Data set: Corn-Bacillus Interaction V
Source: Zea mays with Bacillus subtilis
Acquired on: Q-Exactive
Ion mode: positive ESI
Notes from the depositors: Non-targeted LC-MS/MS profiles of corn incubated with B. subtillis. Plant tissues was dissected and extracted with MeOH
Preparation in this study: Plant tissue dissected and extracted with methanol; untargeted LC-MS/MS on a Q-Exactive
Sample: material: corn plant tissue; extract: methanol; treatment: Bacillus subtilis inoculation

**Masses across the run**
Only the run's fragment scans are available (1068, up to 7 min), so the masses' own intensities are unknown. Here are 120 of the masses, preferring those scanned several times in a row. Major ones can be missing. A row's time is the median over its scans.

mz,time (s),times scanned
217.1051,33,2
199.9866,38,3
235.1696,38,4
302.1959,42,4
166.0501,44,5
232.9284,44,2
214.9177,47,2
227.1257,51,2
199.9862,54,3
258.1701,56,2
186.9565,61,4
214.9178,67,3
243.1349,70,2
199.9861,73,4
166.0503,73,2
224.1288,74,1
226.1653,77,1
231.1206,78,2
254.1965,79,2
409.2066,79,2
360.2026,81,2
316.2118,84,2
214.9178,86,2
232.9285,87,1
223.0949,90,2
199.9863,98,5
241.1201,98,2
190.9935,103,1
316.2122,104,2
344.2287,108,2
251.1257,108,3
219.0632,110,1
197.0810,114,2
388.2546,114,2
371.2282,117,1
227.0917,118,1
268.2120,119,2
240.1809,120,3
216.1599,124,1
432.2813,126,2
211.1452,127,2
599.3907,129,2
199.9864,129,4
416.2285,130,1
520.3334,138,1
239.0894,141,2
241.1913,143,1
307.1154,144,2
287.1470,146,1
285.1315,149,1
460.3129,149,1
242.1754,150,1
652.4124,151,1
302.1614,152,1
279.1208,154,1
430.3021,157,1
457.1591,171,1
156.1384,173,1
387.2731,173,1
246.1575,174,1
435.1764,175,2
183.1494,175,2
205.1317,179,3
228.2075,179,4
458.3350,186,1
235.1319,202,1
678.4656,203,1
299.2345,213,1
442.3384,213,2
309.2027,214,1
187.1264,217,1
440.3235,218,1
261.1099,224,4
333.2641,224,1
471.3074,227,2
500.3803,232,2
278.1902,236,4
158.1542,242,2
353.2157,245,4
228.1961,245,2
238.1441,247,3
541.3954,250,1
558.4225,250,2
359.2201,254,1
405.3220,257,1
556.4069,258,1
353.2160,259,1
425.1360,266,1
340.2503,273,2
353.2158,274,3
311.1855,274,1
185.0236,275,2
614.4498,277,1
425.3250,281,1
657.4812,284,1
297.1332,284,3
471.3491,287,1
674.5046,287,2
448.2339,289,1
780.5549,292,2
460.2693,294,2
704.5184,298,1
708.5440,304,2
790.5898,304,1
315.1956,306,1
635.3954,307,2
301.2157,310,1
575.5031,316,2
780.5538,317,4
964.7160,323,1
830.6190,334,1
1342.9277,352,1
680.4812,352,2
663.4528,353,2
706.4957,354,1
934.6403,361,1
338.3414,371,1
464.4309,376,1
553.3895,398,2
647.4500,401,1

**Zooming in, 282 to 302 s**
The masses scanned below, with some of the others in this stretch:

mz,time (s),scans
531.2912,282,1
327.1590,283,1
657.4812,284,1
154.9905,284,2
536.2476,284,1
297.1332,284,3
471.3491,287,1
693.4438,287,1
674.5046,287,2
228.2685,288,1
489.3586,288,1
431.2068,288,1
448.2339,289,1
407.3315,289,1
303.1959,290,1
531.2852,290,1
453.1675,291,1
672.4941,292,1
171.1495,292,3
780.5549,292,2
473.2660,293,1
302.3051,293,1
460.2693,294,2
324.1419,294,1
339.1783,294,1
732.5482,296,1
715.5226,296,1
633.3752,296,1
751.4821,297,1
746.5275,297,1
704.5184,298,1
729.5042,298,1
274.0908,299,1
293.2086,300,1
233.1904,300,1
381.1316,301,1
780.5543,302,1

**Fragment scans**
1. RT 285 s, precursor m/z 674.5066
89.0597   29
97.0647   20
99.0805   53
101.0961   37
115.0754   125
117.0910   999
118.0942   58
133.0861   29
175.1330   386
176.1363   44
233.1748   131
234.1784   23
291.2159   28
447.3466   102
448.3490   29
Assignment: Likely PPG (11), CC(O)COC(C)COC(C)COC(C)COC(C)COC(C)COC(C)COC(C)COC(C)COC(C)COC(C)CO (C33H68O12, [M+NH4]+).
Ranked candidates for C33H68O12 [M+NH4]+: PPG (11), CC(O)COC(C)COC(C)COC(C)COC(C)COC(C)COC(C)COC(C)COC(C)COC(C)COC(C)CO: 71%; other: 29%
Assigned peaks: 99.0805 C6H11O+; 115.0754 C6H11O2+; 117.0910 C6H13O2+; 175.1330 C9H19O3+; 233.1748 C12H25O4+

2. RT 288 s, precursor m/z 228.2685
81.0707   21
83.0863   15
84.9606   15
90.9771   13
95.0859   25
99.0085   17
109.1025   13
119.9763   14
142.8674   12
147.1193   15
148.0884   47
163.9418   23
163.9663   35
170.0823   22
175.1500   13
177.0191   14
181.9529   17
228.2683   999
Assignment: Ion formula probably C15H34N+. A better scan would help confirm this.

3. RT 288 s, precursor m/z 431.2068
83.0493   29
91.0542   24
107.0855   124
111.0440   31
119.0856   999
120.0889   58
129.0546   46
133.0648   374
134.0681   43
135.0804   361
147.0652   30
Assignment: Ion formula probably C24H31O7+.
Assigned peaks: 107.0855 C8H11+; 119.0856 C9H11+; 129.0546 C6H9O3+; 133.0648 C9H9O+; 135.0804 C9H11O+

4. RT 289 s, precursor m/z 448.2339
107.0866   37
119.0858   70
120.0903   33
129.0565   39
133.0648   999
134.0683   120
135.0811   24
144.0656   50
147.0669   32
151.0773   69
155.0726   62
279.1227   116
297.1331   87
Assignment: Likely formula C24H30O7 ([M+NH4]+, ion C24H34NO7+). Likely class: Benzene and substituted derivatives.
Assigned peaks: 119.0858 C9H11+; 133.0648 C9H9O+; 279.1227 C15H19O5+; 297.1331 C15H21O6+

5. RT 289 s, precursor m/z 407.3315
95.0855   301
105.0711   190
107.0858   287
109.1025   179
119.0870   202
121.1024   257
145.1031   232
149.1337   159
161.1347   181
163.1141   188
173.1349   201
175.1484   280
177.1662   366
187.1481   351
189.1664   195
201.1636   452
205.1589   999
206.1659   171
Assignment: Ion formula probably C29H43O+. Another ion of the same compound would help confirm this.
Assigned peaks: 95.0855 C7H11+; 107.0858 C8H11+; 175.1484 C13H19+; 187.1481 C14H19+; 201.1636 C15H21+; 205.1589 C14H21O+; 206.1659 C14H22O+•

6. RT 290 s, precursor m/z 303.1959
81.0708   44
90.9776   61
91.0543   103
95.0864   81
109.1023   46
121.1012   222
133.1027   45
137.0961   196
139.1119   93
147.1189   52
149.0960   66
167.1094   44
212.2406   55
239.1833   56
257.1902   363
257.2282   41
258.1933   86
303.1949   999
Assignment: Ion formula probably C19H27O3+. A better scan would help confirm this.
Assigned peaks: 81.0708 C6H9+; 91.0543 C7H7+; 95.0864 C7H11+; 121.1012 C9H13+; 137.0961 C9H13O+; 139.1119 C9H15O+; 149.0960 C10H13O+; 257.1902 C18H25O+ (loss of CH2O2); 303.1949 precursor

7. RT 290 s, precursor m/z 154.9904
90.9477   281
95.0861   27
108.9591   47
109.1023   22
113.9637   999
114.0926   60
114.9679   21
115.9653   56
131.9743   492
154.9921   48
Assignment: Reads as inorganic or metal-containing ion.

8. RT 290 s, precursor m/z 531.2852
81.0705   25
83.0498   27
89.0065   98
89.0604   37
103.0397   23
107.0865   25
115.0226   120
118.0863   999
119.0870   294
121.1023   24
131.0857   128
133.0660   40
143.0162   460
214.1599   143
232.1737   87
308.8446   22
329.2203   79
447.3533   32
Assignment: Fragments with one fitting formula: 131.0857 C10H11+, 118.0863 C5H12NO2+. No confident formula. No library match.

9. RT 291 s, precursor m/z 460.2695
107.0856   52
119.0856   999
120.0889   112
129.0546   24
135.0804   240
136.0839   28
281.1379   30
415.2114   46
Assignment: Likely formula C26H34O6 ([M+NH4]+, ion C26H38NO6+). A better scan would help confirm this.
Assigned peaks: 107.0856 C8H11+; 119.0856 C9H11+; 135.0804 C9H11O+; 415.2114 C24H31O6+ (loss of C2H7N)

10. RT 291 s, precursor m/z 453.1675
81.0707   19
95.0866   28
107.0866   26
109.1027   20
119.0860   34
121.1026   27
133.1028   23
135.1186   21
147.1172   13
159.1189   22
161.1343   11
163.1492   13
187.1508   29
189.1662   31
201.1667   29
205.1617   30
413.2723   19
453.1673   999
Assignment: Fragments with one fitting formula: 147.1172 C11H15+, 119.0860 C9H11+. No confident formula. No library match.

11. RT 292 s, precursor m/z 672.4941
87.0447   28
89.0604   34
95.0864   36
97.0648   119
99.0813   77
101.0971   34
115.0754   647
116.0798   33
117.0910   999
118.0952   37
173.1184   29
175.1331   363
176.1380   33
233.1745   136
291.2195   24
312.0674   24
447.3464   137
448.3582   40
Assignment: Likely formula C33H66O12 ([M+NH4]+, ion C33H70NO12+).
Ranked candidates for C33H66O12 [M+NH4]+: CC(O)COC(C)COC(C)COC(C)COC(C)COC(C)COC(C)COC(C)COC(C)COC(C)COCC1CO1 (in silico): 13%; other: 87%
Assigned peaks: 97.0648 C6H9O+; 99.0813 C6H11O+; 115.0754 C6H11O2+; 117.0910 C6H13O2+; 175.1331 C9H19O3+; 233.1745 C12H25O4+

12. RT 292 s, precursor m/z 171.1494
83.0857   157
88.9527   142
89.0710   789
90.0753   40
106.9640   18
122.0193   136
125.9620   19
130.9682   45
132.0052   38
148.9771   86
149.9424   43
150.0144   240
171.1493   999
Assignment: Likely formula C9H18N2O ([M+H]+, ion C9H19N2O+). A better scan would help confirm this.
Assigned peaks: 83.0857 C6H11+ (loss of C3H8N2O); 89.0710 C3H9N2O+ (loss of C6H10); 171.1493 precursor

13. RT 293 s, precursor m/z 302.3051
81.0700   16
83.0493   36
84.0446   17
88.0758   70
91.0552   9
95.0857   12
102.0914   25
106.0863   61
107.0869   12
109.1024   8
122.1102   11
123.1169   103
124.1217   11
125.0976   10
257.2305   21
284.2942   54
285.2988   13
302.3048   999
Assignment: Ion formula C18H40NO2+; adduct and structure open.
Assigned peaks: 81.0700 C6H9+; 83.0493 C5H7O+; 88.0758 C4H10NO+; 95.0857 C7H11+; 102.0914 C5H12NO+; 106.0863 C4H12NO2+; 123.1169 C9H15+; 284.2942 C18H38NO+ (loss of H2O); 302.3048 precursor

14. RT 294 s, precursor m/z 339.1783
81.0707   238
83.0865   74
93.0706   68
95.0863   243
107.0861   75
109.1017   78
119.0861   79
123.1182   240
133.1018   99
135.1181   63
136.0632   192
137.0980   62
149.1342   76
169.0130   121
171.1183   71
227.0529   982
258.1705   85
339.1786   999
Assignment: Ion formula probably C16H28NaO6+.
Assigned peaks: 81.0707 C6H9+; 83.0865 C6H11+; 93.0706 C7H9+; 95.0863 C7H11+; 107.0861 C8H11+; 109.1017 C8H13+; 119.0861 C9H11+; 133.1018 C10H13+; 227.0529 C8H12NaO6+; 339.1786 precursor

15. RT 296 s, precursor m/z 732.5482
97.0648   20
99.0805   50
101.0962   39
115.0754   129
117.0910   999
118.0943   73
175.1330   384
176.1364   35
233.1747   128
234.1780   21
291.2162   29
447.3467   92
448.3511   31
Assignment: [M+NH4]+ of C36H74O13; best candidate, uncertain: PPG (12), CC(O)COC(C)COC(C)COC(C)COC(C)COC(C)COC(C)COC(C)COC(C)COC(C)COC(C)COC(C)CO. Likely class: Organooxygen compounds.
Ranked candidates for C36H74O13 [M+NH4]+: PPG (12), CC(O)COC(C)COC(C)COC(C)COC(C)COC(C)COC(C)COC(C)COC(C)COC(C)COC(C)COC(C)CO: 68%; OCCCOCCCOCCCOCCCOCCCOCCCOCCCOCCCOCCCOCCCOCCCOCCCO: 5%; other: 27%
Assigned peaks: 99.0805 C6H11O+; 115.0754 C6H11O2+; 117.0910 C6H13O2+; 175.1330 C9H19O3+; 233.1747 C12H25O4+

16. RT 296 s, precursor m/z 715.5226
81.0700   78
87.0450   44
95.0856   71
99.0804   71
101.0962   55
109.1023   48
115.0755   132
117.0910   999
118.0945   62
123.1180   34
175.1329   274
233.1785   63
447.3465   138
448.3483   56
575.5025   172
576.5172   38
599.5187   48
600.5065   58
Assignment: Elutes with scan 15, and the two masses fit one molecule, C36H74O13, as [M+NH4]+ there and [M+H]+ here. [M+H]+ of C36H74O13; best candidate, uncertain: PPG (12), CC(O)COC(C)COC(C)COC(C)COC(C)COC(C)COC(C)COC(C)COC(C)COC(C)COC(C)COC(C)CO. Likely class: Organooxygen compounds.
Ranked candidates for C36H74O13 [M+H]+: PPG (12), CC(O)COC(C)COC(C)COC(C)COC(C)COC(C)COC(C)COC(C)COC(C)COC(C)COC(C)COC(C)CO: 66%; other: 34%
Assigned peaks: 81.0700 C6H9+; 87.0450 C4H7O2+; 95.0856 C7H11+; 99.0804 C6H11O+; 101.0962 C6H13O+; 115.0755 C6H11O2+; 117.0910 C6H13O2+; 175.1329 C9H19O3+

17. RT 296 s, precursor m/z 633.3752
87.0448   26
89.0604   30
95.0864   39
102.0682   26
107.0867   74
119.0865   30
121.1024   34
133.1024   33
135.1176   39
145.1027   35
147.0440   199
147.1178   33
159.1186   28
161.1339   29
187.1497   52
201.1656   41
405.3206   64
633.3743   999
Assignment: Fragments with one fitting formula: 89.0604 C4H9O2+, 87.0448 C4H7O2+. No confident formula. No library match.

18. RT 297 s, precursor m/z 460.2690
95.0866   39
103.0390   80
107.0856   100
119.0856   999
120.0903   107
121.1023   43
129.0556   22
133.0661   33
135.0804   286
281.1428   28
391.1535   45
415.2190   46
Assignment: Likely formula C26H34O6 ([M+NH4]+, ion C26H38NO6+). A better scan would help confirm this.
Assigned peaks: 103.0390 C4H7O3+; 107.0856 C8H11+; 119.0856 C9H11+; 135.0804 C9H11O+

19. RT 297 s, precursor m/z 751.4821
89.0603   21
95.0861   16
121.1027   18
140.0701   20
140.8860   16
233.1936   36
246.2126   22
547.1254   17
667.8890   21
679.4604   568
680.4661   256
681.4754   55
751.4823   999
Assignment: Ion formula probably C36H72NaO14+. Another ion of the same compound would help confirm this.
Assigned peaks: 681.4754 C35H69O12+ (loss of CH3NaO2); 751.4823 precursor

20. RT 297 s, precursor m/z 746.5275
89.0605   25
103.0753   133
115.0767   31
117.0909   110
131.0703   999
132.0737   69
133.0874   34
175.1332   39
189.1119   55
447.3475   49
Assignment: Likely formula C36H72O14 ([M+NH4]+, ion C36H76NO14+).
Ranked candidates for C36H72O14 [M+NH4]+: CC(O)COC(C)COC(C)COC(C)COC(C)COC(C)COC(C)COC(C)COC(C)COC(C)COC(C)COC(C)C(=O)O (in silico): 10%; CC(O)COC(C)COC(C)COC(C)COC(C)COC(C)COC(C)COC(C)COC(C)COC(C)COC(C)COCCC(=O)O: 5%; other: 85%
Assigned peaks: 103.0753 C5H11O2+; 117.0909 C6H13O2+; 131.0703 C6H11O3+; 189.1119 C9H17O4+

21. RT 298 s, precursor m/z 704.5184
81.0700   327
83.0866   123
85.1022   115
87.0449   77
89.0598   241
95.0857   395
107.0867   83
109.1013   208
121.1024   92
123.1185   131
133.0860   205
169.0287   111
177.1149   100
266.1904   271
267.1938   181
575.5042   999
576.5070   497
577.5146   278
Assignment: Fragments with one fitting formula: 133.0860 C6H13O3+, 109.1013 C8H13+, 95.0857 C7H11+, 89.0598 C4H9O2+, 81.0700 C6H9+. Possible markers: 133.0860 (polyethylene glycol unit), 89.0598 (polyethylene glycol unit). No confident formula. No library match.

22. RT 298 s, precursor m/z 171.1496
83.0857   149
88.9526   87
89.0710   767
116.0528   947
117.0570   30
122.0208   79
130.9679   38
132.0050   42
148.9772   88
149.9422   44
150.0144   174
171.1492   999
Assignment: Ion formula probably C9H19N2O+. A better scan would help confirm this.

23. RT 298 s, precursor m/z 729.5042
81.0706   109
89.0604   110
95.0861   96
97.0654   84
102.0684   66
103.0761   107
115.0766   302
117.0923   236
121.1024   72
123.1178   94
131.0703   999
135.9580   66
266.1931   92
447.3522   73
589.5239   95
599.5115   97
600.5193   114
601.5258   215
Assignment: Ion formula probably C36H73O14+. A better scan would help confirm this.
Ranked candidates for C36H72O14 [M+H]+: CC(O)COC(C)COC(C)COC(C)COC(C)COC(C)COC(C)COC(C)COC(C)COC(C)COC(C)COCCC(=O)O: 6%; CC(O)COC(C)COC(C)COC(C)COC(C)COC(C)COC(C)COC(C)COC(C)COC(C)COC(C)COC(C)C(=O)O (in silico): 4%; other: 90%
Assigned peaks: 81.0706 C6H9+; 89.0604 C4H9O2+; 95.0861 C7H11+; 97.0654 C6H9O+; 103.0761 C5H11O2+; 123.1178 C9H15+; 131.0703 C6H11O3+

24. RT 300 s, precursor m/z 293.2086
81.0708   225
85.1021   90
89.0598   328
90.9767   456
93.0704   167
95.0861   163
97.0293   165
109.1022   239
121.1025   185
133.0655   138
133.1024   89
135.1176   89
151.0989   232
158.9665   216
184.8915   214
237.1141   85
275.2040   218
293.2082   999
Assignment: Ion formula probably C16H30NaO3+. May be an in-source fragment.

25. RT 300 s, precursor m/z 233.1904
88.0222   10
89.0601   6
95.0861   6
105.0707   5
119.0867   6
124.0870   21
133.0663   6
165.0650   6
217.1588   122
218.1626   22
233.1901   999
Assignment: Ion formula probably C16H25O+.
Ranked candidates for C16H24O [M+H]+: 1-(3,5-ditert-butylphenyl)ethanone, CC(=O)c1cc(C(C)(C)C)cc(C(C)(C)C)c1: 16%; other: 84%
Assigned peaks: 95.0861 C7H11+; 105.0707 C8H9+; 217.1588 C15H21O+ (loss of CH4); 233.1901 precursor

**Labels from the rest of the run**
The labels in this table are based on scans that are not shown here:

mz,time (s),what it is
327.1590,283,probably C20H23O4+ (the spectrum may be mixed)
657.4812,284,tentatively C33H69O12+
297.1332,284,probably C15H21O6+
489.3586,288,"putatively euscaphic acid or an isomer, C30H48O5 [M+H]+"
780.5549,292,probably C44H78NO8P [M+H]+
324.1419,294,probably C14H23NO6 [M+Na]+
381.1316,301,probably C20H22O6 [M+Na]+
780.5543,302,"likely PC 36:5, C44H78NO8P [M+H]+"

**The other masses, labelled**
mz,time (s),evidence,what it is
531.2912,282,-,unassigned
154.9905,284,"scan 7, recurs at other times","probably an inorganic or metal-containing ion (perhaps background, or a peak's tail)"
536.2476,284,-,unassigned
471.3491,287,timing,probably [M+H-H2O]+ of the molecule that gives 489.3586 (putatively euscaphic acid or an isomer)
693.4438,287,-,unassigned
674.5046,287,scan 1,"likely PPG (11), C33H68O12 [M+NH4]+, usually a lab contaminant"
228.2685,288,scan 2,tentatively C15H34N+
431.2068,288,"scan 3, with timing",probably [M+H]+ of the molecule that gives 448.2339 (C24H30O7)
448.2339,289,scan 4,probably C24H30O7 [M+NH4]+
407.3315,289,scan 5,tentatively C29H43O+
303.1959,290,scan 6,tentatively C19H27O3+
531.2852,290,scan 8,unassigned
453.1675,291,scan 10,unassigned
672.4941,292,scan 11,probably C33H66O12 [M+NH4]+
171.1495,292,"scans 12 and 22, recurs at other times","probably C9H18N2O [M+H]+ (perhaps background, or a peak's tail)"
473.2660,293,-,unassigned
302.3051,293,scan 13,C18H40NO2+
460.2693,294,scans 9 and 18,probably C26H34O6 [M+NH4]+
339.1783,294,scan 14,tentatively C16H28NaO6+
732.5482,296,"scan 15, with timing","probably [M+NH4]+ of the molecule that gives 715.5226 (tentatively PPG (12)), usually a lab contaminant"
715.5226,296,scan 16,"tentatively PPG (12), C36H74O13 [M+H]+, usually a lab contaminant"
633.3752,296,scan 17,unassigned
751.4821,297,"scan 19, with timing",probably [M+Na]+ of the molecule that gives 746.5275 (C36H72O14)
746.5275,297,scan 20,probably C36H72O14 [M+NH4]+
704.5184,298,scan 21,unassigned
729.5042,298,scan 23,tentatively C36H73O14+
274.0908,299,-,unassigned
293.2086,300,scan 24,tentatively C16H30NaO3+
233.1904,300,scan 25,tentatively C16H25O+

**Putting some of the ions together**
- At 288 s, 2 masses probably come from one molecule, putatively euscaphic acid or an isomer (C30H48O5): 489.3586 [M+H]+ and 471.3491 [M+H-H2O]+.
- At 289 s, 2 masses probably come from one molecule, C24H30O7: 448.2339 [M+NH4]+ and 431.2068 [M+H]+.
- At 296 s, 2 masses probably come from one molecule, tentatively PPG (12) (C36H74O13), usually a lab contaminant: 715.5226 [M+H]+ and 732.5482 [M+NH4]+.
- At 297 s, 2 masses probably come from one molecule, C36H72O14: 746.5275 [M+NH4]+ and 751.4821 [M+Na]+.